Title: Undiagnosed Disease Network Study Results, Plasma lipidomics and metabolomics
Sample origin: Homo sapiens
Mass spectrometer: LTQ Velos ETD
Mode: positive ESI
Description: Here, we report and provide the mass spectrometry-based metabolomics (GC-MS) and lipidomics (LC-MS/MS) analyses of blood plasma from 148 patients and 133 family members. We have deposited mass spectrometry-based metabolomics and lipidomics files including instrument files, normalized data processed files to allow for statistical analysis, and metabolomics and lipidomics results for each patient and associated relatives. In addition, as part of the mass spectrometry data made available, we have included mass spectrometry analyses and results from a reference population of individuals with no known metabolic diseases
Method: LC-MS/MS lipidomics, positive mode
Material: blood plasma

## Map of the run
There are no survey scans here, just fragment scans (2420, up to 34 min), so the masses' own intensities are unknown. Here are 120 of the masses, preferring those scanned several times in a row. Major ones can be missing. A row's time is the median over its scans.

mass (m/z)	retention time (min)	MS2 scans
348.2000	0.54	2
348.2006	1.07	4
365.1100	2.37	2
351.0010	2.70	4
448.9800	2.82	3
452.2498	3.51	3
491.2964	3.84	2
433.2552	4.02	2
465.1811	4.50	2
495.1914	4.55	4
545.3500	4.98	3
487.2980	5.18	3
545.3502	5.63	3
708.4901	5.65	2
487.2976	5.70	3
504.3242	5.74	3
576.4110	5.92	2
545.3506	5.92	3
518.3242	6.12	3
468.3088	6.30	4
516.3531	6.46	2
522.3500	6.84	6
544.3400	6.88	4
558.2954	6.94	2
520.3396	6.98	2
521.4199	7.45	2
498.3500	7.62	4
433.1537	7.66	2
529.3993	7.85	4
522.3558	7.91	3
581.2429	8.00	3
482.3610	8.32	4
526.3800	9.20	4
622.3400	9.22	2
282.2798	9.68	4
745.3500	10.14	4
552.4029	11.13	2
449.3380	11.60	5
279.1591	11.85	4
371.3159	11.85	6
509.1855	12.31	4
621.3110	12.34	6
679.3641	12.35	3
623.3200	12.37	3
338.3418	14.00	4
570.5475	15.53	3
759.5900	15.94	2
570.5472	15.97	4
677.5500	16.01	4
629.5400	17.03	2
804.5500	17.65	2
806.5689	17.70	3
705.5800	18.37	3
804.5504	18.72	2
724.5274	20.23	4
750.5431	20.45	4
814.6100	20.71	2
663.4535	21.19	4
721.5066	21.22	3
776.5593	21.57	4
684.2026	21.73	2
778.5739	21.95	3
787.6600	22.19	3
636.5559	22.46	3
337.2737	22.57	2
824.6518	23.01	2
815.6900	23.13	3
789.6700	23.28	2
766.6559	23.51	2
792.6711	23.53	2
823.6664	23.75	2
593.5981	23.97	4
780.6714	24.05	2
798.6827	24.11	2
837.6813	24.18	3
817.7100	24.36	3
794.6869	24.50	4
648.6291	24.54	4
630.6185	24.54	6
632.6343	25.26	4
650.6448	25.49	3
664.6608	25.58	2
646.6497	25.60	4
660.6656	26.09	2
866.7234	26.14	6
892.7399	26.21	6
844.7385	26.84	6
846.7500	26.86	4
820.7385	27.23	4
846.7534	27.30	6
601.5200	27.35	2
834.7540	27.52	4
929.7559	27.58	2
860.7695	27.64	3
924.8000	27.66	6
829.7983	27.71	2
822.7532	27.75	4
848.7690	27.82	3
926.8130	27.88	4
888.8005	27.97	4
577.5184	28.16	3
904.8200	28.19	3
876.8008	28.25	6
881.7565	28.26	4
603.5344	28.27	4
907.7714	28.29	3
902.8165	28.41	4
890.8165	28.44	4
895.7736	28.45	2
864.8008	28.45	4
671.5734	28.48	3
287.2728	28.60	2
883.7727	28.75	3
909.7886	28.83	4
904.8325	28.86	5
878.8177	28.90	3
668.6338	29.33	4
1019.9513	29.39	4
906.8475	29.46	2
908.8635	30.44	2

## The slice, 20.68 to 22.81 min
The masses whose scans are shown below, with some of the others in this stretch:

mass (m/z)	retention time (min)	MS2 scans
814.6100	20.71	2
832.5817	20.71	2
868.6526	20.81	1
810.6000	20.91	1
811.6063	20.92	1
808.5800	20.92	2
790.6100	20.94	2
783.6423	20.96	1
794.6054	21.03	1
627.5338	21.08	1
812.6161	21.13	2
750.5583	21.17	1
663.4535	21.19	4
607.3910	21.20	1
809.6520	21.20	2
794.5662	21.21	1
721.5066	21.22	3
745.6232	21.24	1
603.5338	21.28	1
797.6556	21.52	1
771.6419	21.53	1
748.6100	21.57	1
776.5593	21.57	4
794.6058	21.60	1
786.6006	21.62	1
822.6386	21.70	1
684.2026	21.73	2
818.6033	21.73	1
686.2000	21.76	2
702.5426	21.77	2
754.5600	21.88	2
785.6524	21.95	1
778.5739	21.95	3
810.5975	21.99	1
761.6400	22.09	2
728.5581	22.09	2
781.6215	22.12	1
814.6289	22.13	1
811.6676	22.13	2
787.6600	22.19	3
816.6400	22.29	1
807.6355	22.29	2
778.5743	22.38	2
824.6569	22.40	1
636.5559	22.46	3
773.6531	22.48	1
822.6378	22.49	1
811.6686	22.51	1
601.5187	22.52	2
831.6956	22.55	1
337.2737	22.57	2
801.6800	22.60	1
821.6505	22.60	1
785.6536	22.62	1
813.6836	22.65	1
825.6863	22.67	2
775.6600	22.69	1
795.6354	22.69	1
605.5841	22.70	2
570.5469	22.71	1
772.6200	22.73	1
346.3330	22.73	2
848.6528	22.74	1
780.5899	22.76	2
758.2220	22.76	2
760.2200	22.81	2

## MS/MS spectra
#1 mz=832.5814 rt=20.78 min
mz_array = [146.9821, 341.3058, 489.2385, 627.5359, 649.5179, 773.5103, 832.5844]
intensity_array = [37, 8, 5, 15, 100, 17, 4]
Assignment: Tentatively the lipid PC 38:4 (C46H84NO8P, [M+Na]+). Estimated probability 0.50.
Fragment ions: 146.9821 = C2H5NaO4P+ | 341.3058 = C21H41O3+ | 489.2385 = C25H39NaO6P+ | 773.5103 = C43H75NaO8P+ (C3H9N lost) | 832.5844 = C46H84NNaO8P+ precursor

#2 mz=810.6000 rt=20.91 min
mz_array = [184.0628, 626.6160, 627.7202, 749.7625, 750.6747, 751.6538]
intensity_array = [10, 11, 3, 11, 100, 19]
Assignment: Composition C46H85NO8P+; not identified further. Some main peaks are unassigned, so the spectrum may be mixed.

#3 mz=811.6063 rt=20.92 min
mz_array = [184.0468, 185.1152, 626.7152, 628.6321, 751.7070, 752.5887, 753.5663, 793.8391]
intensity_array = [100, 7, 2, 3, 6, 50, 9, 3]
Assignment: Ion formula probably C46H85NO8P+. The selected precursor is its M+1 isotope peak.

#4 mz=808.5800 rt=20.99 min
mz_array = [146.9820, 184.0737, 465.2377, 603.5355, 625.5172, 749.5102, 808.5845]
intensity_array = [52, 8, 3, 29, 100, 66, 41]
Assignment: Ion formula probably C44H84NNaO8P+. Estimated probability 0.64. Likely class: Glycerophospholipids.
Fragment ions: 146.9820 = C2H5NaO4P+ | 749.5102 = C41H75NaO8P+ (C3H9N lost) | 808.5845 = C44H84NNaO8P+ precursor

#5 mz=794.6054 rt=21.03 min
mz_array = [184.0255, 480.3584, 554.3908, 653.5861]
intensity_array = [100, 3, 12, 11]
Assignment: Ion formula probably C46H85NO7P+.

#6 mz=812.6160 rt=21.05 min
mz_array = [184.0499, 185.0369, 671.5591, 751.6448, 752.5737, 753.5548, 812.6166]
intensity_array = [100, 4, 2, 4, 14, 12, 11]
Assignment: Ion formula probably C46H87NO8P+. Another ion of the same compound would help confirm this. Estimated probability 0.63.
Fragment ions: 185.0369 = C8H10O3P+ | 752.5737 = C44H81O7P+• | 812.6166 = C46H87NO8P+ precursor

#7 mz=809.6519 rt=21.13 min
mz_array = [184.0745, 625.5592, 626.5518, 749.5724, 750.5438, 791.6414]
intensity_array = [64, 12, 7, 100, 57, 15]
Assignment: Tentatively the lipid SM 42:4;O2 (C47H89N2O6P, [M+H]+). This scan alone may not settle the call. Estimated probability 0.67.
Fragment ions: 184.0745 = C5H15NO4P+ | 626.5518 = C41H72NO3+ | 749.5724 = C44H80NO6P+• | 791.6414 = C47H88N2O5P+ (H2O lost)

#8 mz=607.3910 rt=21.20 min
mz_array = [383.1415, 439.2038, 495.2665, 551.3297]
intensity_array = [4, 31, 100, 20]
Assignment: Likely formula C38H55O4P ([M+H]+, ion C38H56O4P+). Estimated probability 0.88. Likely class: Organic phosphoric acids and derivatives.
Possible structures for C38H55O4P [M+H]+ (probability): CC(C)(C)c1ccc(OP(=O)(Oc2ccc(C(C)(C)C)cc2C(C)(C)C)Oc2ccc(C(C)(C)C)cc2C(C)(C)C)cc1 (in silico): 16% | (2-tert-butylphenyl) bis(2,4-ditert-butylphenyl) phosphate, CC(C)(C)c1ccc(OP(=O)(Oc2ccccc2C(C)(C)C)Oc2ccc(C(C)(C)C)cc2C(C)(C)C)c(C(C)(C)C)c1: 4% | not listed: 80%
Fragment ions: 439.2038 = C26H32O4P+ (C12H24 lost) | 495.2665 = C30H40O4P+ (C8H16 lost) | 551.3297 = C34H48O4P+ (C4H8 lost)

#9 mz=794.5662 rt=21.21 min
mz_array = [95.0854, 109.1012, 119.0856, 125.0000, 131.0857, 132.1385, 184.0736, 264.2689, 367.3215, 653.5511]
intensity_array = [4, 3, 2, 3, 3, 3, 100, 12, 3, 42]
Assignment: Composition C45H81NO8P+; not identified further. Estimated probability 0.99.
Fragment ions: 184.0736 = C5H15NO4P+ | 264.2689 = C18H34N+ | 653.5511 = C43H73O4+ (C2H8NO4P lost)

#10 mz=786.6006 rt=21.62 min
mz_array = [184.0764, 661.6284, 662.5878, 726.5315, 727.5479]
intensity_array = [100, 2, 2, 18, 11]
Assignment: Composition C44H85NO8P+; not identified further. Estimated probability 1.00. Likely class: Glycerophospholipids.
Fragment ions: 184.0764 = C12H10NO+

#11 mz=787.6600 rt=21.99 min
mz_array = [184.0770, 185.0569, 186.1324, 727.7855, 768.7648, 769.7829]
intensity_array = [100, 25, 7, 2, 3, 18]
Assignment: Tentatively the lipid SM 40:2;O2 (C45H89N2O6P, [M+H]+). The selected precursor is its M+2 isotope peak. Estimated probability 0.51.

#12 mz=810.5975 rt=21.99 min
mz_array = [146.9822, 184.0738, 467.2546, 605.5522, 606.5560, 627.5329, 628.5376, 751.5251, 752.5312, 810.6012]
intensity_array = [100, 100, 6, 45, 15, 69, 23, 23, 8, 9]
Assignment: Composition C44H86NNaO8P+; not identified further. This scan alone may not settle the call. Estimated probability 0.92.
Fragment ions: 146.9822 = C2H5NaO4P+ | 467.2546 = C23H41NaO6P+ | 605.5522 = C39H73O4+ | 751.5251 = C41H77NaO8P+ (C3H9N lost) | 810.6012 = C44H86NNaO8P+ precursor

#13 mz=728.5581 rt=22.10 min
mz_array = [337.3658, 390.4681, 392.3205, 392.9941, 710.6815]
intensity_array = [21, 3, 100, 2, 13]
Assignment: Tentatively the lipid PE 36:1 (C41H80NO8P, [M+H-H2O]+). Estimated probability 0.60.

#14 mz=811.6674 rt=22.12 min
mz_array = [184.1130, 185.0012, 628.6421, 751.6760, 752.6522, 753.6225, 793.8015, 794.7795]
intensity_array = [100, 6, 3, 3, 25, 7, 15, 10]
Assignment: Probably SM 42:3;O2, C47H91N2O6P, as [M+H]+. This scan alone may not settle the call. Estimated probability 0.74.
Fragment ions: 184.1130 = C13H14N+

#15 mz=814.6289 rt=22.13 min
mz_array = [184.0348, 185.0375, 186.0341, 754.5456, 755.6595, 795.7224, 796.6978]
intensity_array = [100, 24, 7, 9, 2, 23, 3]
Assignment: Ion formula probably C46H89NO8P+. This scan alone may not settle the call.

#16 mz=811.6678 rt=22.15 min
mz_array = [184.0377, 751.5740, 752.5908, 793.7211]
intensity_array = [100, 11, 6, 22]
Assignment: Probably SM 42:3;O2, C47H91N2O6P, as [M+H]+. This scan alone may not settle the call. Estimated probability 0.86.
Fragment ions: 184.0377 = C4H11NO5P+

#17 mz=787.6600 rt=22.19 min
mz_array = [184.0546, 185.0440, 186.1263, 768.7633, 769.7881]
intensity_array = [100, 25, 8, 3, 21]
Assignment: Ion formula probably C45H90N2O6P+. The selected precursor is its M+2 isotope peak.

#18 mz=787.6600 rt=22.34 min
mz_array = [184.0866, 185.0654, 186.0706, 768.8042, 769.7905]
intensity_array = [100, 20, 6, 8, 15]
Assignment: Tentatively the lipid SM 40:2;O2 (C45H89N2O6P, [M+H]+). The selected precursor is its M+2 isotope peak. Estimated probability 0.55.

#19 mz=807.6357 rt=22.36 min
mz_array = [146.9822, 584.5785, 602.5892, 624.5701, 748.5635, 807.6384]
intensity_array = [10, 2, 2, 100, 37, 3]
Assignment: Tentatively the lipid SM 40:2;O2 (C45H89N2O6P, [M+Na]+). Estimated probability 0.51.
Fragment ions: 146.9822 = C2H5NaO4P+ | 748.5635 = C42H80NNaO6P+ (C3H9N lost) | 807.6384 = C45H89N2NaO6P+ precursor

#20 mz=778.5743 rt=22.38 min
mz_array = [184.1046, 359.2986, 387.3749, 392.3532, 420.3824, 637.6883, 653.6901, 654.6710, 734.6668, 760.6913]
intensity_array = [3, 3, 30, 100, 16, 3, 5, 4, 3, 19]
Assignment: Ion formula probably C45H81NO7P+. Estimated probability 0.61.
Fragment ions: 392.3532 = C25H46NO2+ | 420.3824 = C27H50NO2+

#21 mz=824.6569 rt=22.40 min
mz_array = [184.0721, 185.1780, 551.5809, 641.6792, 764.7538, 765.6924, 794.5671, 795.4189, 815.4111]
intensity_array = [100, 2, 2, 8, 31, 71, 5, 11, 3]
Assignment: Lipid: PC O-40:4 (C48H90NO7P, [M+H]+).

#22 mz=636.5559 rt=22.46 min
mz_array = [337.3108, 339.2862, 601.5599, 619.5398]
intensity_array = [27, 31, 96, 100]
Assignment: Ion formula probably C39H74NO5+. This scan alone may not settle the call. Some main peaks are unassigned, so the spectrum may be mixed.

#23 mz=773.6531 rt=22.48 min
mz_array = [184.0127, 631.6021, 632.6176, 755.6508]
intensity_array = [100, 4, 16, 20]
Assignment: Lipid PE-Cer 42:1;O2 (C44H89N2O6P, [M+H]+); chains and positions are not fixed. This scan alone may not settle the call. Estimated probability 0.92.

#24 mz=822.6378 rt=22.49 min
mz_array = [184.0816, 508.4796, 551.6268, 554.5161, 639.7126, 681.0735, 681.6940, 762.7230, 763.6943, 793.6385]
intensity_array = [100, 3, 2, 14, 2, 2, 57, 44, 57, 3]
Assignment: Composition C48H89NO7P+; not identified further. This scan alone may not settle the call.

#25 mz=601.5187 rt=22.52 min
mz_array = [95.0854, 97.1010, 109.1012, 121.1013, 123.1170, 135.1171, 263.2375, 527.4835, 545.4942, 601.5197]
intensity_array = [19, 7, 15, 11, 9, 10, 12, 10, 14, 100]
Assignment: Likely formula C39H70O5 ([M+H-H2O]+, ion C39H69O4+). Estimated probability 0.85.
Fragment ions: 95.0854 = C7H11+ | 97.1010 = C7H13+ | 109.1012 = C8H13+ | 121.1013 = C9H13+ | 123.1170 = C9H15+ | 135.1171 = C10H15+ | 263.2375 = C18H31O+ | 527.4835 = C36H63O2+ (C3H6O2 lost) | 545.4942 = C36H65O3+ (C3H4O lost) | 601.5197 = C39H69O4+ precursor

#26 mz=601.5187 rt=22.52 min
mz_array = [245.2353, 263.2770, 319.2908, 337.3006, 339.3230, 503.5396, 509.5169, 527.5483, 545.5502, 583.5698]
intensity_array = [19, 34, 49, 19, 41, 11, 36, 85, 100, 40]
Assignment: Ion formula probably C39H69O4+. This scan alone may not settle the call.

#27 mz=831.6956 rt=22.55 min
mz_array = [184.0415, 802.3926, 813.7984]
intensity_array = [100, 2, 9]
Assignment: Ion formula probably C47H96N2O7P+. This scan alone may not settle the call.

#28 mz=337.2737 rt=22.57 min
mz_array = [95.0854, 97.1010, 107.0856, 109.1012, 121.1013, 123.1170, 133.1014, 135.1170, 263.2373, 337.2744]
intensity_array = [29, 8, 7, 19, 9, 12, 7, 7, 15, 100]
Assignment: Tentatively the lipid MG 18:2 (C21H38O4, [M+H-H2O]+). Estimated probability 0.65.
Fragment ions: 95.0854 = C7H11+ | 97.1010 = C7H13+ | 107.0856 = C8H11+ | 109.1012 = C8H13+ | 121.1013 = C9H13+ | 123.1170 = C9H15+ | 133.1014 = C10H13+ | 135.1170 = C10H15+ | 263.2373 = C18H31O+ (C3H6O2 lost) | 337.2744 = C21H37O3+ precursor

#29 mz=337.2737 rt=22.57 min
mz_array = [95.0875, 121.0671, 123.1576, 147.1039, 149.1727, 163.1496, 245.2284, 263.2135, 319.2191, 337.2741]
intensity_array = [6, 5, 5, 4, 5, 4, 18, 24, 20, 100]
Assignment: Ion formula probably C21H37O3+.

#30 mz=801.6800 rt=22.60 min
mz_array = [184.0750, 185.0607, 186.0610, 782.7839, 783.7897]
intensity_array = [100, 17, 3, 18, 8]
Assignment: Level 3: SM 41:1;O2 | C46H93N2O6P | [M+H]+.
Fragment ions: 184.0750 = C12H10NO+ | 185.0607 = C12H9O2+

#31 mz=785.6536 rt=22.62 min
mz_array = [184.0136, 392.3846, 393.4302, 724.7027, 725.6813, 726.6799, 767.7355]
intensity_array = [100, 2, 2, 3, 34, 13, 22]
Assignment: Tentatively the lipid SM 40:2;O2 (C45H89N2O6P, [M+H]+). Estimated probability 0.59.

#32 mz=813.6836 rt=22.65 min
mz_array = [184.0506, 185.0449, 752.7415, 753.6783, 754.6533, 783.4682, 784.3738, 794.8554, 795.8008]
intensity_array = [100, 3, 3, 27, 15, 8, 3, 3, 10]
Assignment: Probably SM 42:2;O2, C47H93N2O6P, as [M+H]+. Estimated probability 0.78.

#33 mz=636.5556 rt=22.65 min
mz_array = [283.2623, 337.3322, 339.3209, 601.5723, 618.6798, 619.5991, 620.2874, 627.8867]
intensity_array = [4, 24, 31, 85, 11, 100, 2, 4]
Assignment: Elutes with scan 25, and together they fit one molecule, C39H70O5, as [M+H-H2O]+ there and [M+NH4]+ here. From this scan alone: Reads as inorganic or metal-containing ion. Estimated probability 0.80.

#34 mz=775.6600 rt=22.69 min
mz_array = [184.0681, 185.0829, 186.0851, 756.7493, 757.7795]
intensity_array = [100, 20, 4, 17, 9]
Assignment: Ion formula probably C44H90N2O6P+. The selected precursor is its M+2 isotope peak.

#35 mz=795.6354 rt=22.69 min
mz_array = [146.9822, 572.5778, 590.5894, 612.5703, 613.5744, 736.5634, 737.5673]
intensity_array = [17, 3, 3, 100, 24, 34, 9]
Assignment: Likely formula C44H89N2O6P ([M+Na]+, ion C44H89N2NaO6P+). Estimated probability 0.78.
Fragment ions: 146.9822 = C2H5NaO4P+ | 736.5634 = C41H80NNaO6P+ (C3H9N lost)

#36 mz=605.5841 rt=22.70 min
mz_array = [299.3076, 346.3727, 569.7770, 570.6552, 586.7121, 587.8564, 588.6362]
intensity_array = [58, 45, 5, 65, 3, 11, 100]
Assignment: Reads as inorganic or metal-containing ion. Estimated probability 0.65.

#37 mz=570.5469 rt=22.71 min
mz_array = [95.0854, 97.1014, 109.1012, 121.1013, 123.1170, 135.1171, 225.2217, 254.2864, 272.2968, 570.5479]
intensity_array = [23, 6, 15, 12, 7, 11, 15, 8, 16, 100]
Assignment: Small ions: 135.1171 C10H15+, 123.1170 C9H15+, 121.1013 C9H13+, 109.1012 C8H13+, 97.1014 C7H13+, 95.0854 C7H11+.

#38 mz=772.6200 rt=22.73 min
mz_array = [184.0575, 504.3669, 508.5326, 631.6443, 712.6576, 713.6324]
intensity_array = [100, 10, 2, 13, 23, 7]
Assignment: Ion formula probably C44H87NO7P+. This scan alone may not settle the call.

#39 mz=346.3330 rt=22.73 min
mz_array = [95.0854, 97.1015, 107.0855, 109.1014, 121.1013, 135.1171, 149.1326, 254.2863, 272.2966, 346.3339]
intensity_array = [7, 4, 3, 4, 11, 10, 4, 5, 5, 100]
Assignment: Small ions: 135.1171 C10H15+, 121.1013 C9H13+, 109.1014 C8H13+, 107.0855 C8H11+, 97.1015 C7H13+, 95.0854 C7H11+. Ranked ion formulas (unconfirmed): C20H44NO3+, score 0.16.

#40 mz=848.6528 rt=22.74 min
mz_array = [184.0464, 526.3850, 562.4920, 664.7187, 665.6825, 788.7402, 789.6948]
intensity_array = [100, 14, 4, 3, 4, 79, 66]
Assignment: Ion formula probably C50H91NO7P+. This scan alone may not settle the call.

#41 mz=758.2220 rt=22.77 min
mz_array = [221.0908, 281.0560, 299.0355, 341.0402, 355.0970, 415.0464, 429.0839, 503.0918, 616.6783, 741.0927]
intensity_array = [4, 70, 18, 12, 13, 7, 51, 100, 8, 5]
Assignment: Reads as siloxane background ion. This scan alone may not settle the call. Estimated probability 0.93.

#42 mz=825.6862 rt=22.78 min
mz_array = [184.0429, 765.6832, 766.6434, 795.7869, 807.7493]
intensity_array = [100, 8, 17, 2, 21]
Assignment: Tentatively the lipid SM 43:3;O2 (C48H93N2O6P, [M+H]+). This scan alone may not settle the call. Estimated probability 0.53.

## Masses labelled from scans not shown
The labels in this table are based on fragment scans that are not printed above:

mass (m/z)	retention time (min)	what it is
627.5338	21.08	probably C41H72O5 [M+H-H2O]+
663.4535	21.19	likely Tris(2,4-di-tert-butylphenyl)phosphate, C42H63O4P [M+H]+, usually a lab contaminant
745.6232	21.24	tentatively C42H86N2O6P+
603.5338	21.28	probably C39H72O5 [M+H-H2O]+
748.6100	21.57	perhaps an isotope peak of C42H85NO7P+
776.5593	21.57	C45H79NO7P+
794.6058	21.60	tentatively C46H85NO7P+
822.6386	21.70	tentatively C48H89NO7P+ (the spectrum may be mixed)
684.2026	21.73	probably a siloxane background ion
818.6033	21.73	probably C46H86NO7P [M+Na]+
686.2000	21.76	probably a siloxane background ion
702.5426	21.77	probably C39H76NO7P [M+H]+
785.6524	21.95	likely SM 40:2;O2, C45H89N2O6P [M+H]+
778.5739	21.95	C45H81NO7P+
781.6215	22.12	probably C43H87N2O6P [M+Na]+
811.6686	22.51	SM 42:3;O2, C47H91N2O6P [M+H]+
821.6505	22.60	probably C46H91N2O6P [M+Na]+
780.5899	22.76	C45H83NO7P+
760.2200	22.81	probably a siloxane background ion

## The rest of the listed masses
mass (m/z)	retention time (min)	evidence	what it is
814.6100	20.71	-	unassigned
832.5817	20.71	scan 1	tentatively PC 38:4, C46H84NO8P [M+Na]+
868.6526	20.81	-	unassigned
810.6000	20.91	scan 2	probably C46H85NO8P+ (the spectrum may be mixed)
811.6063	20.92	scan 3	perhaps an isotope peak of C46H85NO8P+
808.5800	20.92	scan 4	tentatively C44H84NNaO8P+
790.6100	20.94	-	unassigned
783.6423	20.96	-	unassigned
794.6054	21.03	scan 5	tentatively C46H85NO7P+
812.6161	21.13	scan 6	tentatively C46H87NO8P+
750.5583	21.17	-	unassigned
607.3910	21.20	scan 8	probably C38H55O4P [M+H]+
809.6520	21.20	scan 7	tentatively SM 42:4;O2, C47H89N2O6P [M+H]+
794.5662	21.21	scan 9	C45H81NO8P+
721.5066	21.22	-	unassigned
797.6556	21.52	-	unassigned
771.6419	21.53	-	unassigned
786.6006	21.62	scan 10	C44H85NO8P+
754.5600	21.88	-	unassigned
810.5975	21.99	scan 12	probably C44H86NNaO8P+
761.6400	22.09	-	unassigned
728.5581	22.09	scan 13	tentatively PE 36:1, C41H80NO8P [M+H-H2O]+
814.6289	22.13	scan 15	tentatively C46H89NO8P+
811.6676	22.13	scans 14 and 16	likely SM 42:3;O2, C47H91N2O6P [M+H]+
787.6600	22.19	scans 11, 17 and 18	perhaps an isotope peak of C45H90N2O6P+
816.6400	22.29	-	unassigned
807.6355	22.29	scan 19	tentatively SM 40:2;O2, C45H89N2O6P [M+Na]+
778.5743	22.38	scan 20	tentatively C45H81NO7P+
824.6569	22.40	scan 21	PC O-40:4, C48H90NO7P [M+H]+
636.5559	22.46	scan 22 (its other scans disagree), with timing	probably [M+NH4]+ of the molecule that gives 601.5187 (C39H70O5)
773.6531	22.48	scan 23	likely PE-Cer 42:1;O2, C44H89N2O6P [M+H]+
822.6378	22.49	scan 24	probably C48H89NO7P+
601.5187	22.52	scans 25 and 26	probably C39H70O5 [M+H-H2O]+
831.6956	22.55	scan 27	tentatively C47H96N2O7P+
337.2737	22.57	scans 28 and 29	tentatively MG 18:2, C21H38O4 [M+H-H2O]+
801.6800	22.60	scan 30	SM 41:1;O2, C46H93N2O6P [M+H]+
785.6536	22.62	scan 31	tentatively SM 40:2;O2, C45H89N2O6P [M+H]+
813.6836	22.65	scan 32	likely SM 42:2;O2, C47H93N2O6P [M+H]+
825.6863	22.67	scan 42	tentatively SM 43:3;O2, C48H93N2O6P [M+H]+
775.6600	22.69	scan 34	perhaps an isotope peak of C44H90N2O6P+
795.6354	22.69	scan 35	probably C44H89N2O6P [M+Na]+
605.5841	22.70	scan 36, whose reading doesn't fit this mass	unassigned
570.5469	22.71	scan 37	unassigned
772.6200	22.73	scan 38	tentatively C44H87NO7P+
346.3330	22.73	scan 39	unassigned
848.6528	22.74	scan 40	tentatively C50H91NO7P+
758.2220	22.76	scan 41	probably a siloxane background ion

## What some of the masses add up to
- At 22.52 min, 2 masses probably come from one molecule, C39H70O5: 601.5187 [M+H-H2O]+ and 636.5559 [M+NH4]+.